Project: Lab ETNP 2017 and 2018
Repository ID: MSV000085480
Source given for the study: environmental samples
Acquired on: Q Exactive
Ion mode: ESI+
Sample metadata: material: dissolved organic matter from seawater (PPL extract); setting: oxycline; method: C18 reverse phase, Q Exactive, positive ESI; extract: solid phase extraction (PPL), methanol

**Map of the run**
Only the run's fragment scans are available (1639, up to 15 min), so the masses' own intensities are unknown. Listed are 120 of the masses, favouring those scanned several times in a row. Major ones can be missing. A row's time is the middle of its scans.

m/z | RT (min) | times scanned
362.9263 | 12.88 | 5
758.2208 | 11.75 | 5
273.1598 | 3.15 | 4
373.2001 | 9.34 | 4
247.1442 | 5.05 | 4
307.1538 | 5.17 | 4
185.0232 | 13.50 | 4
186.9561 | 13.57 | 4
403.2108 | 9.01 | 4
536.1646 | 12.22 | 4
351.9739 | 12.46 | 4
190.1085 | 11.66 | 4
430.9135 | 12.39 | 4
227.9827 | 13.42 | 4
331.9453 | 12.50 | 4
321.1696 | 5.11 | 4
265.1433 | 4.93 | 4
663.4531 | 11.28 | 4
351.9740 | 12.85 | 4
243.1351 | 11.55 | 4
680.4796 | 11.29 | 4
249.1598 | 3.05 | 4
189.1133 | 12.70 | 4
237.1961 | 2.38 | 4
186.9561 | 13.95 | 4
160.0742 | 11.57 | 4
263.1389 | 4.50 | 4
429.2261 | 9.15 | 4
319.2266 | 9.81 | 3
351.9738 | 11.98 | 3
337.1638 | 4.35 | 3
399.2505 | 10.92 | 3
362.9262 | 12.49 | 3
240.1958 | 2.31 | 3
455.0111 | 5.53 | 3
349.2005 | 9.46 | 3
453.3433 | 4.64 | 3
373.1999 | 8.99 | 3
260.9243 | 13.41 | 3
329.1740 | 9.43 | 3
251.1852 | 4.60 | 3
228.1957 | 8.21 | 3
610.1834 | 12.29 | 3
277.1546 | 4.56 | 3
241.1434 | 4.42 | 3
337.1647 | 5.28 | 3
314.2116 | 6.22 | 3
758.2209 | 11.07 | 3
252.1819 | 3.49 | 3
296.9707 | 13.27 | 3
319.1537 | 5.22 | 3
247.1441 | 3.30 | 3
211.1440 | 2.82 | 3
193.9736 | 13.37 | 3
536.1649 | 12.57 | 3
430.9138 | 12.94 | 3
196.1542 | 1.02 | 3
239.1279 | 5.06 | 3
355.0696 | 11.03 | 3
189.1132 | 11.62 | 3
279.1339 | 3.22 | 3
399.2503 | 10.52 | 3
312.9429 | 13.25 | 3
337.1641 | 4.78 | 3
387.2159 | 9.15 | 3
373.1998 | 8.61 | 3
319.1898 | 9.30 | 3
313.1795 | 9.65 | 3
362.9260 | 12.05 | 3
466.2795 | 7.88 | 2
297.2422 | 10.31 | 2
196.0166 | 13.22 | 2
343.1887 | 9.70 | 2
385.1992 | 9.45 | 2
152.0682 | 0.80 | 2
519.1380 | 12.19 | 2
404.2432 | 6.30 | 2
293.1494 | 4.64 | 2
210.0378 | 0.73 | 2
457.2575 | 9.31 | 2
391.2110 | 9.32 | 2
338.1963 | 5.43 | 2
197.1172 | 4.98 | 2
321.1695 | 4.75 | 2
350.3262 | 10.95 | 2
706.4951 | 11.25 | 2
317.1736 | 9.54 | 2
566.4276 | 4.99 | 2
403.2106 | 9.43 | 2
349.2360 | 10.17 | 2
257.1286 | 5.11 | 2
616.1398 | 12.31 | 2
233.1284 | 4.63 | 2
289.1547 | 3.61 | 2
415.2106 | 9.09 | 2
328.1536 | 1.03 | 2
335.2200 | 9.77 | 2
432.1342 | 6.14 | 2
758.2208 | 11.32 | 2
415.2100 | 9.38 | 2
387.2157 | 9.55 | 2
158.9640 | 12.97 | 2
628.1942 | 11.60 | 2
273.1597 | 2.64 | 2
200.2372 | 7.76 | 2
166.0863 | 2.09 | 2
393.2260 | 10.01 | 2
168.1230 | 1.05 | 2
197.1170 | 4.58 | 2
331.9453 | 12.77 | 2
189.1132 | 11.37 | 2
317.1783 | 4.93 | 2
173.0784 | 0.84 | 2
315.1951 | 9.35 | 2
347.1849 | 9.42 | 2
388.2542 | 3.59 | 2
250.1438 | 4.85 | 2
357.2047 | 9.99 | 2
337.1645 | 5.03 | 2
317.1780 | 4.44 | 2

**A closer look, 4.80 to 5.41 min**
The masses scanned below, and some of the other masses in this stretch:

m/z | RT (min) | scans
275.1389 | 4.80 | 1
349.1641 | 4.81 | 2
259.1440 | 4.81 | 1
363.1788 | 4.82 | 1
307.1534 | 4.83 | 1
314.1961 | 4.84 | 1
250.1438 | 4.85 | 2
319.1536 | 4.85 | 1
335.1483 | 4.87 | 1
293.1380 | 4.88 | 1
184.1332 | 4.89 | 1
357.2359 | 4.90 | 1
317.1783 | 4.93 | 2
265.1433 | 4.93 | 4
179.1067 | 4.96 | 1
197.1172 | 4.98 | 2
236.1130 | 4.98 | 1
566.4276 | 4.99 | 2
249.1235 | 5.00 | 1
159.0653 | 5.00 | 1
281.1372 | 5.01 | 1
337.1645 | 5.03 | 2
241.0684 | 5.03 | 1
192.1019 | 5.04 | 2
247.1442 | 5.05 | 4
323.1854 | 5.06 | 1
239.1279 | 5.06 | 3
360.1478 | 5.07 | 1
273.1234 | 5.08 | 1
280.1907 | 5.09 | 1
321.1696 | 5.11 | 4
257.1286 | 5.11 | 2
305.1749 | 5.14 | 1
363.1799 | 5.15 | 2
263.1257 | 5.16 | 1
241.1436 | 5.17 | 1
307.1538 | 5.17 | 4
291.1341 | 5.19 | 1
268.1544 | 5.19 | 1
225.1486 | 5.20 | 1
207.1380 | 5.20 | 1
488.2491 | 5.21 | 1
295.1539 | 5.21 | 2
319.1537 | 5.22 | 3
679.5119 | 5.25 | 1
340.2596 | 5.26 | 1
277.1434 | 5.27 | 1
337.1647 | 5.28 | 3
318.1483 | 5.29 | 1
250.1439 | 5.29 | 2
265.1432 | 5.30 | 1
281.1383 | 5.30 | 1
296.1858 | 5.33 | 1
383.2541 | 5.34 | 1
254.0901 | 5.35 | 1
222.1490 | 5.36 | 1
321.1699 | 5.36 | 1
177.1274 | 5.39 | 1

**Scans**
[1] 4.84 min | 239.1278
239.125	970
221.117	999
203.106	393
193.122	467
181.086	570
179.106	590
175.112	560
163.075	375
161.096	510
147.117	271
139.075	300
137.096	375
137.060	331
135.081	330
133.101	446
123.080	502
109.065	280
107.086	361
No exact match. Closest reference: artemisinin, CC1CCC2C(C)C(=O)OC3OC4(C)CCC1C32OO4 ([M+H-H2O]+ 265.1434), shifted by -26.0157 (-C2H2). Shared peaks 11, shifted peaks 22. Ion formula C13H19O4+. The link is tentative.
Fragment ions:
m/z 107.086 C8H11+
m/z 109.065 C7H9O+
m/z 123.080 C8H11O+
m/z 133.101 C10H13+
m/z 135.081 C9H11O+
m/z 137.096 C9H13O+
m/z 139.075 C8H11O2+
m/z 147.117 C11H15+ (C2H4O4 lost)
m/z 161.096 C11H13O+ (C2H6O3 lost)
m/z 163.075 C10H11O2+ (C3H8O2 lost)
m/z 175.112 C12H15O+ (CH2O2 + H2O lost)
m/z 179.106 C11H15O2+ (C2H4O2 lost)
m/z 181.086 C10H13O3+ (C3H6O lost)
m/z 193.122 C12H17O2+ (CH2O2 lost)
m/z 203.106 C13H15O2+ (2 H2O lost)
m/z 221.117 C13H17O3+ (H2O lost)
m/z 239.125 C13H19O4+ precursor

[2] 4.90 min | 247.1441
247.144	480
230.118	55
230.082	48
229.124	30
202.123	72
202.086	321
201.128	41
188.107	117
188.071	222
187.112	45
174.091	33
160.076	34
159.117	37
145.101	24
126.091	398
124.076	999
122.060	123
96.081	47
The ion is C14H19N2O2+.
Fragment ions:
m/z 96.081 C6H10N+
m/z 122.060 C7H8NO+
m/z 124.076 C7H10NO+
m/z 126.091 C7H12NO+
m/z 187.112 C13H15O+ (CH4N2O lost)
m/z 188.071 C11H10NO2+ (C3H9N lost)
m/z 188.107 C12H14NO+ (C2H5NO lost)
m/z 202.086 C12H12NO2+ (C2H7N lost)
m/z 202.123 C13H16NO+ (CH3NO lost)
m/z 230.118 C14H16NO2+ (NH3 lost)
m/z 247.144 C14H19N2O2+ precursor

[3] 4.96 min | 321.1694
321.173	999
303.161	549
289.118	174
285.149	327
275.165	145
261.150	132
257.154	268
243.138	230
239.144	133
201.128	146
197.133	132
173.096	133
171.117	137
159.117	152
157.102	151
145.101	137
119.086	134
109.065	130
Losses from the precursor: 2 H2O to 285.149, CH2O2 to 275.165, CH2O2 + H2O to 257.154, C6H10O5 to 159.117. Low-mass fragments fit 171.117 C13H15+, 159.117 C12H15+, 157.102 C12H13+, 145.101 C11H13+, 119.086 C9H11+, 109.065 C7H9O+.

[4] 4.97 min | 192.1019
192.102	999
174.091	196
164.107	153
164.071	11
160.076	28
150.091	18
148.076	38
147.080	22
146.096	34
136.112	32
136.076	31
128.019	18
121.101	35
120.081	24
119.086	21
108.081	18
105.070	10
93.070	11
The ion is C11H14NO2+.
Fragment ions:
m/z 93.070 C7H9+ (C4H5NO2 lost)
m/z 105.070 C8H9+ (C3H5NO2 lost)
m/z 108.081 C7H10N+ (C4H4O2 lost)
m/z 119.086 C9H11+ (C2H3NO2 lost)
m/z 120.081 C8H10N+ (C3H4O2 lost)
m/z 121.101 C9H13+ (C2HNO2 lost)
m/z 136.076 C8H10NO+ (C3H4O lost)
m/z 136.112 C9H14N+ (C2O2 lost)
m/z 146.096 C10H12N+ (CH2O2 lost)
m/z 147.080 C10H11O+ (CH3NO lost)
m/z 148.076 C9H10NO+ (C2H4O lost)
m/z 150.091 C9H12NO+ (C2H2O lost)
m/z 160.076 C10H10NO+ (CH4O lost)
m/z 164.071 C9H10NO2+ (C2H4 lost)
m/z 164.107 C10H14NO+ (CO lost)
m/z 174.091 C11H12NO+ (H2O lost)
m/z 192.102 C11H14NO2+ precursor

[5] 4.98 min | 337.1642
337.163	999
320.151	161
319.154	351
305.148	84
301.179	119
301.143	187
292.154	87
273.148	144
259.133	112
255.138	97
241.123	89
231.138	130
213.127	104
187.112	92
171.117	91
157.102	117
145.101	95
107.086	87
C18H25O6+; most likely C18H24O6 as [M+H]+. No structure assigned.
Fragment ions:
m/z 107.086 C8H11+
m/z 145.101 C11H13+
m/z 157.102 C12H13+
m/z 171.117 C13H15+
m/z 187.112 C13H15O+
m/z 213.127 C15H17O+
m/z 231.138 C15H19O2+
m/z 241.123 C16H17O2+
m/z 255.138 C17H19O2+
m/z 259.133 C16H19O3+ (C2H6O3 lost)
m/z 273.148 C17H21O3+ (CH2O2 + H2O lost)
m/z 301.143 C18H21O4+ (2 H2O lost)
m/z 319.154 C18H23O5+ (H2O lost)
m/z 337.163 C18H25O6+ precursor

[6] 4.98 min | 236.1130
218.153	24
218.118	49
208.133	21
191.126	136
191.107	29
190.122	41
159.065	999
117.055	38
Likely triacetin, CC(=O)OCC(COC(C)=O)OC(C)=O or a close isomer (C9H14O6, [M+NH4]+).
Fragment ions:
m/z 159.065 C7H11O4+ (C2H7NO2 lost)
Possible structures for C9H14O6 [M+NH4]+ (probability):
triacetin, CC(=O)OCC(COC(C)=O)OC(C)=O 40%
1,1-diacetyloxypropan-2-yl acetate, CC(=O)OC(C)C(OC(C)=O)OC(C)=O 4%
none of these 56%

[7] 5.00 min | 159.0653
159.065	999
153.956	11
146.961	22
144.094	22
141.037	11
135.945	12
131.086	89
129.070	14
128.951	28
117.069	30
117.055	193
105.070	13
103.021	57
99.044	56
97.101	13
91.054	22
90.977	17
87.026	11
The ion is C7H11O4+. A better scan would help confirm this.

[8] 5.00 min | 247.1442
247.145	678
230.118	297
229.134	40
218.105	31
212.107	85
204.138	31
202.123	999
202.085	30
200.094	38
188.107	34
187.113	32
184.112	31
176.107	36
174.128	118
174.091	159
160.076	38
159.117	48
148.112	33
The ion is C14H19N2O2+.
Fragment ions:
m/z 159.117 C12H15+ (C2H4N2O2 lost)
m/z 174.091 C11H12NO+ (C3H7NO lost)
m/z 174.128 C12H16N+ (C2H3NO2 lost)
m/z 202.123 C13H16NO+ (CH3NO lost)
m/z 212.107 C14H14NO+ (H2O + NH3 lost)
m/z 229.134 C14H17N2O+ (H2O lost)
m/z 230.118 C14H16NO2+ (NH3 lost)
m/z 247.145 C14H19N2O2+ precursor

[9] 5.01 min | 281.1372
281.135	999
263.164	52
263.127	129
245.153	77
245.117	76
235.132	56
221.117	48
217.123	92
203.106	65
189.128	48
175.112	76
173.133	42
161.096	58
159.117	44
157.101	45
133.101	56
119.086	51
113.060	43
Losses from the precursor: H2O to 263.127, 2 H2O to 245.117, CH2O2 to 235.132, C6H10O5 to 119.086. Low-mass fragments fit 173.133 C13H17+, 159.117 C12H15+, 157.101 C12H13+, 133.101 C10H13+, 119.086 C9H11+, 113.060 C6H9O2+.

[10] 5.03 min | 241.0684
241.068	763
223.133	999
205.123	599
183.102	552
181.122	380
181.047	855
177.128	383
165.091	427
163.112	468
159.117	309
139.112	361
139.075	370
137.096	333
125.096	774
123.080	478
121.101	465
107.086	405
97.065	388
Comes out with scan 6, and the two masses fit one molecule, C9H14O6, as [M+NH4]+ there and [M+Na]+ here. That would make the ion C9H14NaO6+.
Fragment ions:
m/z 97.065 C6H9O+
m/z 123.080 C8H11O+
m/z 139.075 C8H11O2+
m/z 181.047 C7H10NaO4+ (C2H4O2 lost)
m/z 241.068 C9H14NaO6+ precursor
Possible structures for C9H14O6 [M+Na]+ (probability):
3-acetyloxy-2-(acetyloxymethyl)-2-methylpropanoic acid, CC(=O)OCC(C)(COC(C)=O)C(=O)O 14%
triacetin, CC(=O)OCC(COC(C)=O)OC(C)=O 9%
CCOC(=O)C(=O)CC(O)C(=O)OCC (in silico) 3%
none of these 74%

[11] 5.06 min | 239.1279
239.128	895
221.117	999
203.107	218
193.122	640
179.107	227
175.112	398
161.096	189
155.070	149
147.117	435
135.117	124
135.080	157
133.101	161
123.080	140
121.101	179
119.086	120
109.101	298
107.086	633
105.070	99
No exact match. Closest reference: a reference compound, CC(C(=O)O)=C1CCC2(C)CCC(=O)C(C)C2C1=O ([M+H]+ 265.1434), shifted by -26.0157 (-C2H2). 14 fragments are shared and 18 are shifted. Formula C13H18O4, [M+H]+. Suggests C2H2 fewer. The formula is firmer than the structure.
Fragment ions:
m/z 105.070 C8H9+
m/z 107.086 C8H11+
m/z 109.101 C8H13+
m/z 119.086 C9H11+
m/z 121.101 C9H13+
m/z 123.080 C8H11O+
m/z 133.101 C10H13+
m/z 135.080 C9H11O+
m/z 135.117 C10H15+
m/z 147.117 C11H15+ (C2H4O4 lost)
m/z 161.096 C11H13O+ (C2H6O3 lost)
m/z 175.112 C12H15O+ (CH2O2 + H2O lost)
m/z 179.107 C11H15O2+ (C2H4O2 lost)
m/z 193.122 C12H17O2+ (CH2O2 lost)
m/z 203.107 C13H15O2+ (2 H2O lost)
m/z 221.117 C13H17O3+ (H2O lost)
m/z 239.128 C13H19O4+ precursor

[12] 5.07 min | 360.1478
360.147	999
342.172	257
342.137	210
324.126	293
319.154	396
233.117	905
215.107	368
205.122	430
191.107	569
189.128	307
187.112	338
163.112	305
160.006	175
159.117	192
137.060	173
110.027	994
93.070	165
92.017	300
Ion formula probably C16H26NO6S+.
Fragment ions:
m/z 92.017 C2H6NOS+
m/z 93.070 C7H9+
m/z 110.027 C2H8NO2S+
m/z 137.060 C8H9O2+
m/z 159.117 C12H15+
m/z 160.006 C5H6NO3S+
m/z 163.112 C11H15O+
m/z 187.112 C13H15O+
m/z 189.128 C13H17O+
m/z 191.107 C12H15O2+
m/z 205.122 C13H17O2+
m/z 215.107 C14H15O2+
m/z 233.117 C14H17O3+
m/z 324.126 C16H22NO4S+ (2 H2O lost)
m/z 342.137 C16H24NO5S+ (H2O lost)
m/z 360.147 C16H26NO6S+ precursor

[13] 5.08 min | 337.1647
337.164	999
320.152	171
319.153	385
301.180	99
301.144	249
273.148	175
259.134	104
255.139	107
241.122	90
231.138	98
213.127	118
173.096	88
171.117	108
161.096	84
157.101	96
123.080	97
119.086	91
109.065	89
C18H25O6+; most likely C18H24O6 as [M+H]+. No structure assigned.
Fragment ions:
m/z 109.065 C7H9O+
m/z 119.086 C9H11+
m/z 123.080 C8H11O+
m/z 157.101 C12H13+
m/z 161.096 C11H13O+
m/z 171.117 C13H15+
m/z 173.096 C12H13O+
m/z 213.127 C15H17O+
m/z 231.138 C15H19O2+
m/z 241.122 C16H17O2+
m/z 255.139 C17H19O2+
m/z 259.134 C16H19O3+ (C2H6O3 lost)
m/z 273.148 C17H21O3+ (CH2O2 + H2O lost)
m/z 301.144 C18H21O4+ (2 H2O lost)
m/z 319.153 C18H23O5+ (H2O lost)
m/z 337.164 C18H25O6+ precursor

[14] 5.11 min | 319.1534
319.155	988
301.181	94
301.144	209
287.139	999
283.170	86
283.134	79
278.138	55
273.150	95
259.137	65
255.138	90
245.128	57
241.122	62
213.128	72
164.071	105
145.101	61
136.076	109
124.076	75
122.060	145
The ion is C18H23O5+. A better scan would help confirm this.

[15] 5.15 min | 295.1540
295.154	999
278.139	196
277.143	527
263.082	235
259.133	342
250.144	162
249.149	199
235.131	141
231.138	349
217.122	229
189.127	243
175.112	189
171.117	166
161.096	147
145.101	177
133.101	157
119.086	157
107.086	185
C16H23O5+; most likely C16H22O5 as [M+H]+. No structure assigned.
Fragment ions:
m/z 107.086 C8H11+
m/z 119.086 C9H11+
m/z 133.101 C10H13+
m/z 145.101 C11H13+
m/z 161.096 C11H13O+
m/z 171.117 C13H15+
m/z 175.112 C12H15O+
m/z 189.127 C13H17O+
m/z 217.122 C14H17O2+ (C2H6O3 lost)
m/z 231.138 C15H19O2+ (CH2O2 + H2O lost)
m/z 249.149 C15H21O3+ (CH2O2 lost)
m/z 259.133 C16H19O3+ (2 H2O lost)
m/z 277.143 C16H21O4+ (H2O lost)
m/z 295.154 C16H23O5+ precursor

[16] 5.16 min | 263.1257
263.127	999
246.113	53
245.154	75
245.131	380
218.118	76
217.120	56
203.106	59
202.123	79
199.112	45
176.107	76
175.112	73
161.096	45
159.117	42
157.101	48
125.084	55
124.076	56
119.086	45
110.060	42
Losses from the precursor: CH2O2 to 217.120, C2H4O2 to 203.106. Low-mass fragments fit 124.076 C7H10NO+, 119.086 C9H11+, 110.060 C6H8NO+.

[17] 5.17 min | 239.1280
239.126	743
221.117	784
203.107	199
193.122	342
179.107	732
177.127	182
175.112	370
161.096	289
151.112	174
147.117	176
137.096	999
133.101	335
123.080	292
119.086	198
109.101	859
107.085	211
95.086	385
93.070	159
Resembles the [M+H-H2O]+ spectrum of artemisinin (CC1CCC2C(C)C(=O)OC3OC4(C)CCC1C32OO4, m/z 265.1434); the precursor differs by -C2H2. (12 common, 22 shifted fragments) That gives C13H19O4+. The link is tentative.
Fragment ions:
m/z 93.070 C7H9+
m/z 95.086 C7H11+
m/z 107.085 C8H11+
m/z 119.086 C9H11+
m/z 123.080 C8H11O+
m/z 133.101 C10H13+
m/z 137.096 C9H13O+
m/z 147.117 C11H15+ (C2H4O4 lost)
m/z 151.112 C10H15O+ (C3H4O3 lost)
m/z 161.096 C11H13O+ (C2H6O3 lost)
m/z 175.112 C12H15O+ (CH2O2 + H2O lost)
m/z 177.127 C12H17O+ (CH2O3 lost)
m/z 179.107 C11H15O2+ (C2H4O2 lost)
m/z 193.122 C12H17O2+ (CH2O2 lost)
m/z 203.107 C13H15O2+ (2 H2O lost)
m/z 221.117 C13H17O3+ (H2O lost)
m/z 239.126 C13H19O4+ precursor

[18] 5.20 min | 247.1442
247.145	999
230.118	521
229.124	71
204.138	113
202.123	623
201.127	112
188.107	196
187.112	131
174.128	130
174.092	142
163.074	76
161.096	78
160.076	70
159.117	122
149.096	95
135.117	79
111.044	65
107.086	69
The ion is C14H19N2O2+.
Fragment ions:
m/z 107.086 C8H11+
m/z 111.044 C6H7O2+
m/z 135.117 C10H15+
m/z 149.096 C10H13O+ (C4H6N2O lost)
m/z 159.117 C12H15+ (C2H4N2O2 lost)
m/z 160.076 C10H10NO+ (C4H9NO lost)
m/z 161.096 C11H13O+ (C3H6N2O lost)
m/z 163.074 C10H11O2+ (C4H8N2 lost)
m/z 174.092 C11H12NO+ (C3H7NO lost)
m/z 174.128 C12H16N+ (C2H3NO2 lost)
m/z 187.112 C13H15O+ (CH4N2O lost)
m/z 188.107 C12H14NO+ (C2H5NO lost)
m/z 202.123 C13H16NO+ (CH3NO lost)
m/z 204.138 C13H18NO+ (HNCO lost)
m/z 230.118 C14H16NO2+ (NH3 lost)
m/z 247.145 C14H19N2O2+ precursor

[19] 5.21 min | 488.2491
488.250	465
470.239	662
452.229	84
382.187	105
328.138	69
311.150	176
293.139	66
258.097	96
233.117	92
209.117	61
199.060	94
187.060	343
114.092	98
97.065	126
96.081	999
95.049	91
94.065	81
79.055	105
C23H38NO10+; most likely C23H37NO10 as [M+H]+. No structure assigned.
Fragment ions:
m/z 79.055 C6H7+
m/z 94.065 C6H8N+
m/z 95.049 C6H7O+
m/z 96.081 C6H10N+
m/z 97.065 C6H9O+
m/z 114.092 C6H12NO+
m/z 187.060 C8H11O5+
m/z 199.060 C9H11O5+
m/z 209.117 C12H17O3+
m/z 233.117 C14H17O3+
m/z 258.097 C11H16NO6+
m/z 293.139 C16H21O5+
m/z 311.150 C16H23O6+
m/z 328.138 C15H22NO7+
m/z 382.187 C19H28NO7+
m/z 452.229 C23H34NO8+ (2 H2O lost)
m/z 470.239 C23H36NO9+ (H2O lost)
m/z 488.250 C23H38NO10+ precursor

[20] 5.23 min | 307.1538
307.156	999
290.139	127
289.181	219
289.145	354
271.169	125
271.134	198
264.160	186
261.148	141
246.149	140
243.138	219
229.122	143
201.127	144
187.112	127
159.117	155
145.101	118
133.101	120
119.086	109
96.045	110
The ion is C17H23O5+.
Fragment ions:
m/z 119.086 C9H11+
m/z 133.101 C10H13+
m/z 145.101 C11H13+
m/z 159.117 C12H15+
m/z 187.112 C13H15O+
m/z 201.127 C14H17O+
m/z 229.122 C15H17O2+ (C2H6O3 lost)
m/z 243.138 C16H19O2+ (CH2O2 + H2O lost)
m/z 261.148 C16H21O3+ (CH2O2 lost)
m/z 271.134 C17H19O3+ (2 H2O lost)
m/z 289.145 C17H21O4+ (H2O lost)
m/z 307.156 C17H23O5+ precursor
Possible structures for C17H22O5 [M+H]+ (probability):
Tenulin, CC1CC2OC(=O)C3(C)C2C(OC3(C)O)C2(C)C(=O)C=CC12 24%
CC(=O)CC1C(=O)OC2C3=C(C)C(=O)CC3C(C)(O)CCC12 7%
none of these 69%

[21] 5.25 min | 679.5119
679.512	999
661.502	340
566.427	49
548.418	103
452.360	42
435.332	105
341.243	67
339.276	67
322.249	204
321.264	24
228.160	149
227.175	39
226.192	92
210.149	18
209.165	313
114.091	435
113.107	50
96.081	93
Ion formula probably C36H67N6O6+. A better scan would help confirm this.
Fragment ions:
m/z 96.081 C6H10N+
m/z 113.107 C6H13N2+
m/z 114.091 C6H12NO+
m/z 209.165 C12H21N2O+
m/z 210.149 C12H20NO2+
m/z 226.192 C12H24N3O+
m/z 227.175 C12H23N2O2+
m/z 228.160 C12H22NO3+
m/z 322.249 C18H32N3O2+
m/z 339.276 C18H35N4O2+
m/z 341.243 C18H33N2O4+
m/z 435.332 C24H43N4O3+
m/z 452.360 C24H46N5O3+
m/z 548.418 C30H54N5O4+
m/z 566.427 C30H56N5O5+
m/z 661.502 C36H65N6O5+ (H2O lost)
m/z 679.512 C36H67N6O6+ precursor

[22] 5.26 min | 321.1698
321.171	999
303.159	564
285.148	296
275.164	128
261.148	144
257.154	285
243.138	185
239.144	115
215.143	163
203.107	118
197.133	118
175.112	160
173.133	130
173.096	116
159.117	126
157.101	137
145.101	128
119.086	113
C18H25O5+; most likely C18H24O5 as [M+H]+. No structure assigned.
Fragment ions:
m/z 119.086 C9H11+
m/z 145.101 C11H13+
m/z 157.101 C12H13+
m/z 159.117 C12H15+
m/z 173.096 C12H13O+
m/z 173.133 C13H17+
m/z 175.112 C12H15O+
m/z 197.133 C15H17+
m/z 203.107 C13H15O2+
m/z 215.143 C15H19O+
m/z 239.144 C17H19O+
m/z 243.138 C16H19O2+ (C2H6O3 lost)
m/z 257.154 C17H21O2+ (CH2O2 + H2O lost)
m/z 261.148 C16H21O3+ (C2H4O2 lost)
m/z 275.164 C17H23O3+ (CH2O2 lost)
m/z 285.148 C18H21O3+ (2 H2O lost)
m/z 303.159 C18H23O4+ (H2O lost)
m/z 321.171 C18H25O5+ precursor

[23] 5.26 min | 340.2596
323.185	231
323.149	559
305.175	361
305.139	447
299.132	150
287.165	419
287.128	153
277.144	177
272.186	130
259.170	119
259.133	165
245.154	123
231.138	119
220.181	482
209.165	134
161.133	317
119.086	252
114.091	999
Ion formula probably C18H34N3O3+. A better scan would help confirm this.

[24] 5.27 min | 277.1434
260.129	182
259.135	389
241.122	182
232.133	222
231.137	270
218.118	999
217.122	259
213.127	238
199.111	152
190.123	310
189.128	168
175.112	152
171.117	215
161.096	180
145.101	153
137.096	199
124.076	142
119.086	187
Comes out with scan 15, and together they fit one molecule, C16H22O5, as [M+H]+ there and [M+H-H2O]+ here. From this scan alone: Losses from the precursor: 2 H2O to 241.122, CH2O2 to 231.137, C2H4O2 to 217.122, CH2O2 + H2O to 213.127. Low-mass fragments fit 171.117 C13H15+, 145.101 C11H13+, 137.096 C9H13O+, 124.076 C7H10NO+, 119.086 C9H11+.

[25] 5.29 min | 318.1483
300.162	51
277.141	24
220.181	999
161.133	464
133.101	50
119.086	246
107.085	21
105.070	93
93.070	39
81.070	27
Candidate ion formulas, none certain: C13H24N3O4S+, score 0.31. Low-mass fragments fit 161.133 C12H17+, 133.101 C10H13+, 119.086 C9H11+, 105.070 C8H9+.

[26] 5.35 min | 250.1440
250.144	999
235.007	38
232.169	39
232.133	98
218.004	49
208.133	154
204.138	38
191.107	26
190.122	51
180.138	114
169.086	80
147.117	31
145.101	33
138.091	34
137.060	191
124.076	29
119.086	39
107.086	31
The ion is C14H20NO3+.
Fragment ions:
m/z 107.086 C8H11+
m/z 119.086 C9H11+
m/z 124.076 C7H10NO+
m/z 137.060 C8H9O2+
m/z 138.091 C8H12NO+
m/z 145.101 C11H13+
m/z 147.117 C11H15+
m/z 169.086 C9H13O3+ (C5H7N lost)
m/z 180.138 C11H18NO+ (C3H2O2 lost)
m/z 191.107 C12H15O2+ (C2H5NO lost)
m/z 204.138 C13H18NO+ (CH2O2 lost)
m/z 208.133 C12H18NO2+ (C2H2O lost)
m/z 232.133 C14H18NO2+ (H2O lost)
m/z 250.144 C14H20NO3+ precursor

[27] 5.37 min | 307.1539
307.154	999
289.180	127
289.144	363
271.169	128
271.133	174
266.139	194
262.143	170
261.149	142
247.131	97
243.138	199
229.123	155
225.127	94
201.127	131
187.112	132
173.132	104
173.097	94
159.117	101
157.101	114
C17H23O5+; most likely C17H22O5 as [M+H]+. No structure assigned.
Fragment ions:
m/z 157.101 C12H13+
m/z 159.117 C12H15+
m/z 173.097 C12H13O+
m/z 173.132 C13H17+
m/z 187.112 C13H15O+
m/z 201.127 C14H17O+
m/z 225.127 C16H17O+
m/z 229.123 C15H17O2+ (C2H6O3 lost)
m/z 243.138 C16H19O2+ (CH2O2 + H2O lost)
m/z 261.149 C16H21O3+ (CH2O2 lost)
m/z 271.133 C17H19O3+ (2 H2O lost)
m/z 289.144 C17H21O4+ (H2O lost)
m/z 307.154 C17H23O5+ precursor
Possible structures for C17H22O5 [M+H]+ (probability):
Tenulin, CC1CC2OC(=O)C3(C)C2C(OC3(C)O)C2(C)C(=O)C=CC12 34%
CC1CCC23C4C(=O)OC2(C1)OC1OC(=O)C4C1(C)C3(C)C 5%
CC1CCC2C(=C3CC3)C(=O)OC3OC4(C)CCC1C32OO4 5%
none of these 56%

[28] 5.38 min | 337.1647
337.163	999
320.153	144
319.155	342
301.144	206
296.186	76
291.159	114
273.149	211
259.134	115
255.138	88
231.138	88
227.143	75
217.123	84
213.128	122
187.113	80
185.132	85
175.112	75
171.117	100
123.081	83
C18H25O6+; most likely C18H24O6 as [M+H]+. No structure assigned.
Fragment ions:
m/z 123.081 C8H11O+
m/z 171.117 C13H15+
m/z 175.112 C12H15O+
m/z 185.132 C14H17+
m/z 187.113 C13H15O+
m/z 213.128 C15H17O+
m/z 217.123 C14H17O2+
m/z 227.143 C16H19O+
m/z 231.138 C15H19O2+
m/z 255.138 C17H19O2+
m/z 259.134 C16H19O3+ (C2H6O3 lost)
m/z 273.149 C17H21O3+ (CH2O2 + H2O lost)
m/z 291.159 C17H23O4+ (CH2O2 lost)
m/z 301.144 C18H21O4+ (2 H2O lost)
m/z 319.155 C18H23O5+ (H2O lost)
m/z 337.163 C18H25O6+ precursor

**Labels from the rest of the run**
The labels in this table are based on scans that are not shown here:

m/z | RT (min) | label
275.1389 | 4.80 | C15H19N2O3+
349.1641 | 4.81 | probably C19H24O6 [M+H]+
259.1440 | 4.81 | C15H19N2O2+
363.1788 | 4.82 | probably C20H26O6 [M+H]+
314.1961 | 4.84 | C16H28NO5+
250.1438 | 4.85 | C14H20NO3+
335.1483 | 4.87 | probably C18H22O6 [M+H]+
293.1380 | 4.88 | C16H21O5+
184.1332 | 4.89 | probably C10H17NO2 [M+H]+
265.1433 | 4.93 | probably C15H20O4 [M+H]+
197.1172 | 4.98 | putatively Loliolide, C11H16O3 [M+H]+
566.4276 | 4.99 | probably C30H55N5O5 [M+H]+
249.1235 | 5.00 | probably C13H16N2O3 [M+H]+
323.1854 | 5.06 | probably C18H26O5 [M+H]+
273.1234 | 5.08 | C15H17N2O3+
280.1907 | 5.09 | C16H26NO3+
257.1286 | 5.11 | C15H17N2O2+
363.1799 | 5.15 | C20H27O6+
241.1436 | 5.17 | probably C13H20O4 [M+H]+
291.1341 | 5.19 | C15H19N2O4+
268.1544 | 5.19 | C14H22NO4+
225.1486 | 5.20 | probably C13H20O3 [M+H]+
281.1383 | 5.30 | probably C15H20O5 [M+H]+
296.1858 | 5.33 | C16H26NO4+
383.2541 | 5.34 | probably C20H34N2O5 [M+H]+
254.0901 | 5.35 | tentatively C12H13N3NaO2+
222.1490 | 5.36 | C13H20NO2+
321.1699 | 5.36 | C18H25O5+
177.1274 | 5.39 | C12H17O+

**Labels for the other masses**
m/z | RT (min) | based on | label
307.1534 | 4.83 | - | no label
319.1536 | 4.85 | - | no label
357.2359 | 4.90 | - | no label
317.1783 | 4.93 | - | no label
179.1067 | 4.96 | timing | probably [M+H-H2O]+ of the molecule that gives 197.1172 (putatively Loliolide)
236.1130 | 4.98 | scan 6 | likely triacetin or an isomer, C9H14O6 [M+NH4]+
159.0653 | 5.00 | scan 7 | probably C7H11O4+
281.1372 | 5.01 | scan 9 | no label
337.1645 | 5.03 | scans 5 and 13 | probably C18H24O6 [M+H]+
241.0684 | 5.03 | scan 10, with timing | probably [M+Na]+ of the molecule that gives 236.1130 (likely triacetin or an isomer)
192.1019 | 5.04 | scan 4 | C11H14NO2+
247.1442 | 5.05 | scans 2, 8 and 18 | C14H19N2O2+
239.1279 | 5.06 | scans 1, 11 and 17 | probably C13H18O4 [M+H]+
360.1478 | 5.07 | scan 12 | tentatively C16H26NO6S+
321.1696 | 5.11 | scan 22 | probably C18H24O5 [M+H]+
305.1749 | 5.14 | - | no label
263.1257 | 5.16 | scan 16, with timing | probably [M+Na]+ of the molecule that gives 241.1436 (C13H20O4)
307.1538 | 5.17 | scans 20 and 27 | probably C17H22O5 [M+H]+
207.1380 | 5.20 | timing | probably [M+H-H2O]+ of the molecule that gives 225.1486 (C13H20O3)
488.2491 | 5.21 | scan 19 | probably C23H37NO10 [M+H]+
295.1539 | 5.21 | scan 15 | probably C16H22O5 [M+H]+
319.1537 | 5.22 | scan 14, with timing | probably [M+H-H2O]+ of the molecule that gives 337.1647 (C18H24O6)
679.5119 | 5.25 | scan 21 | tentatively C36H67N6O6+
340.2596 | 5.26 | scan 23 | tentatively C18H34N3O3+
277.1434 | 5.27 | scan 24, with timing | probably [M+H-H2O]+ of the molecule that gives 295.1539 (C16H22O5)
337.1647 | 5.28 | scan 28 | probably C18H24O6 [M+H]+
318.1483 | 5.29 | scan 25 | no label
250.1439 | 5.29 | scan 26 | C14H20NO3+
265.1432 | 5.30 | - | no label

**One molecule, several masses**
- At 4.98 min, 2 masses probably come from one molecule, putatively Loliolide (C11H16O3): 197.1172 [M+H]+ and 179.1067 [M+H-H2O]+.
- At 4.98 min, 2 masses probably come from one molecule, likely triacetin or an isomer (C9H14O6): 236.1130 [M+NH4]+ and 241.0684 [M+Na]+.
- At 5.17 min, 2 masses probably come from one molecule, C13H20O4: 241.1436 [M+H]+ and 263.1257 [M+Na]+.
- At 5.20 min, 2 masses probably come from one molecule, C13H20O3: 225.1486 [M+H]+ and 207.1380 [M+H-H2O]+.
- At 5.21 min, 2 masses probably come from one molecule, C16H22O5: 295.1539 [M+H]+ and 277.1434 [M+H-H2O]+.
- At 5.28 min, 2 masses probably come from one molecule, C18H24O6: 337.1647 [M+H]+ and 319.1537 [M+H-H2O]+.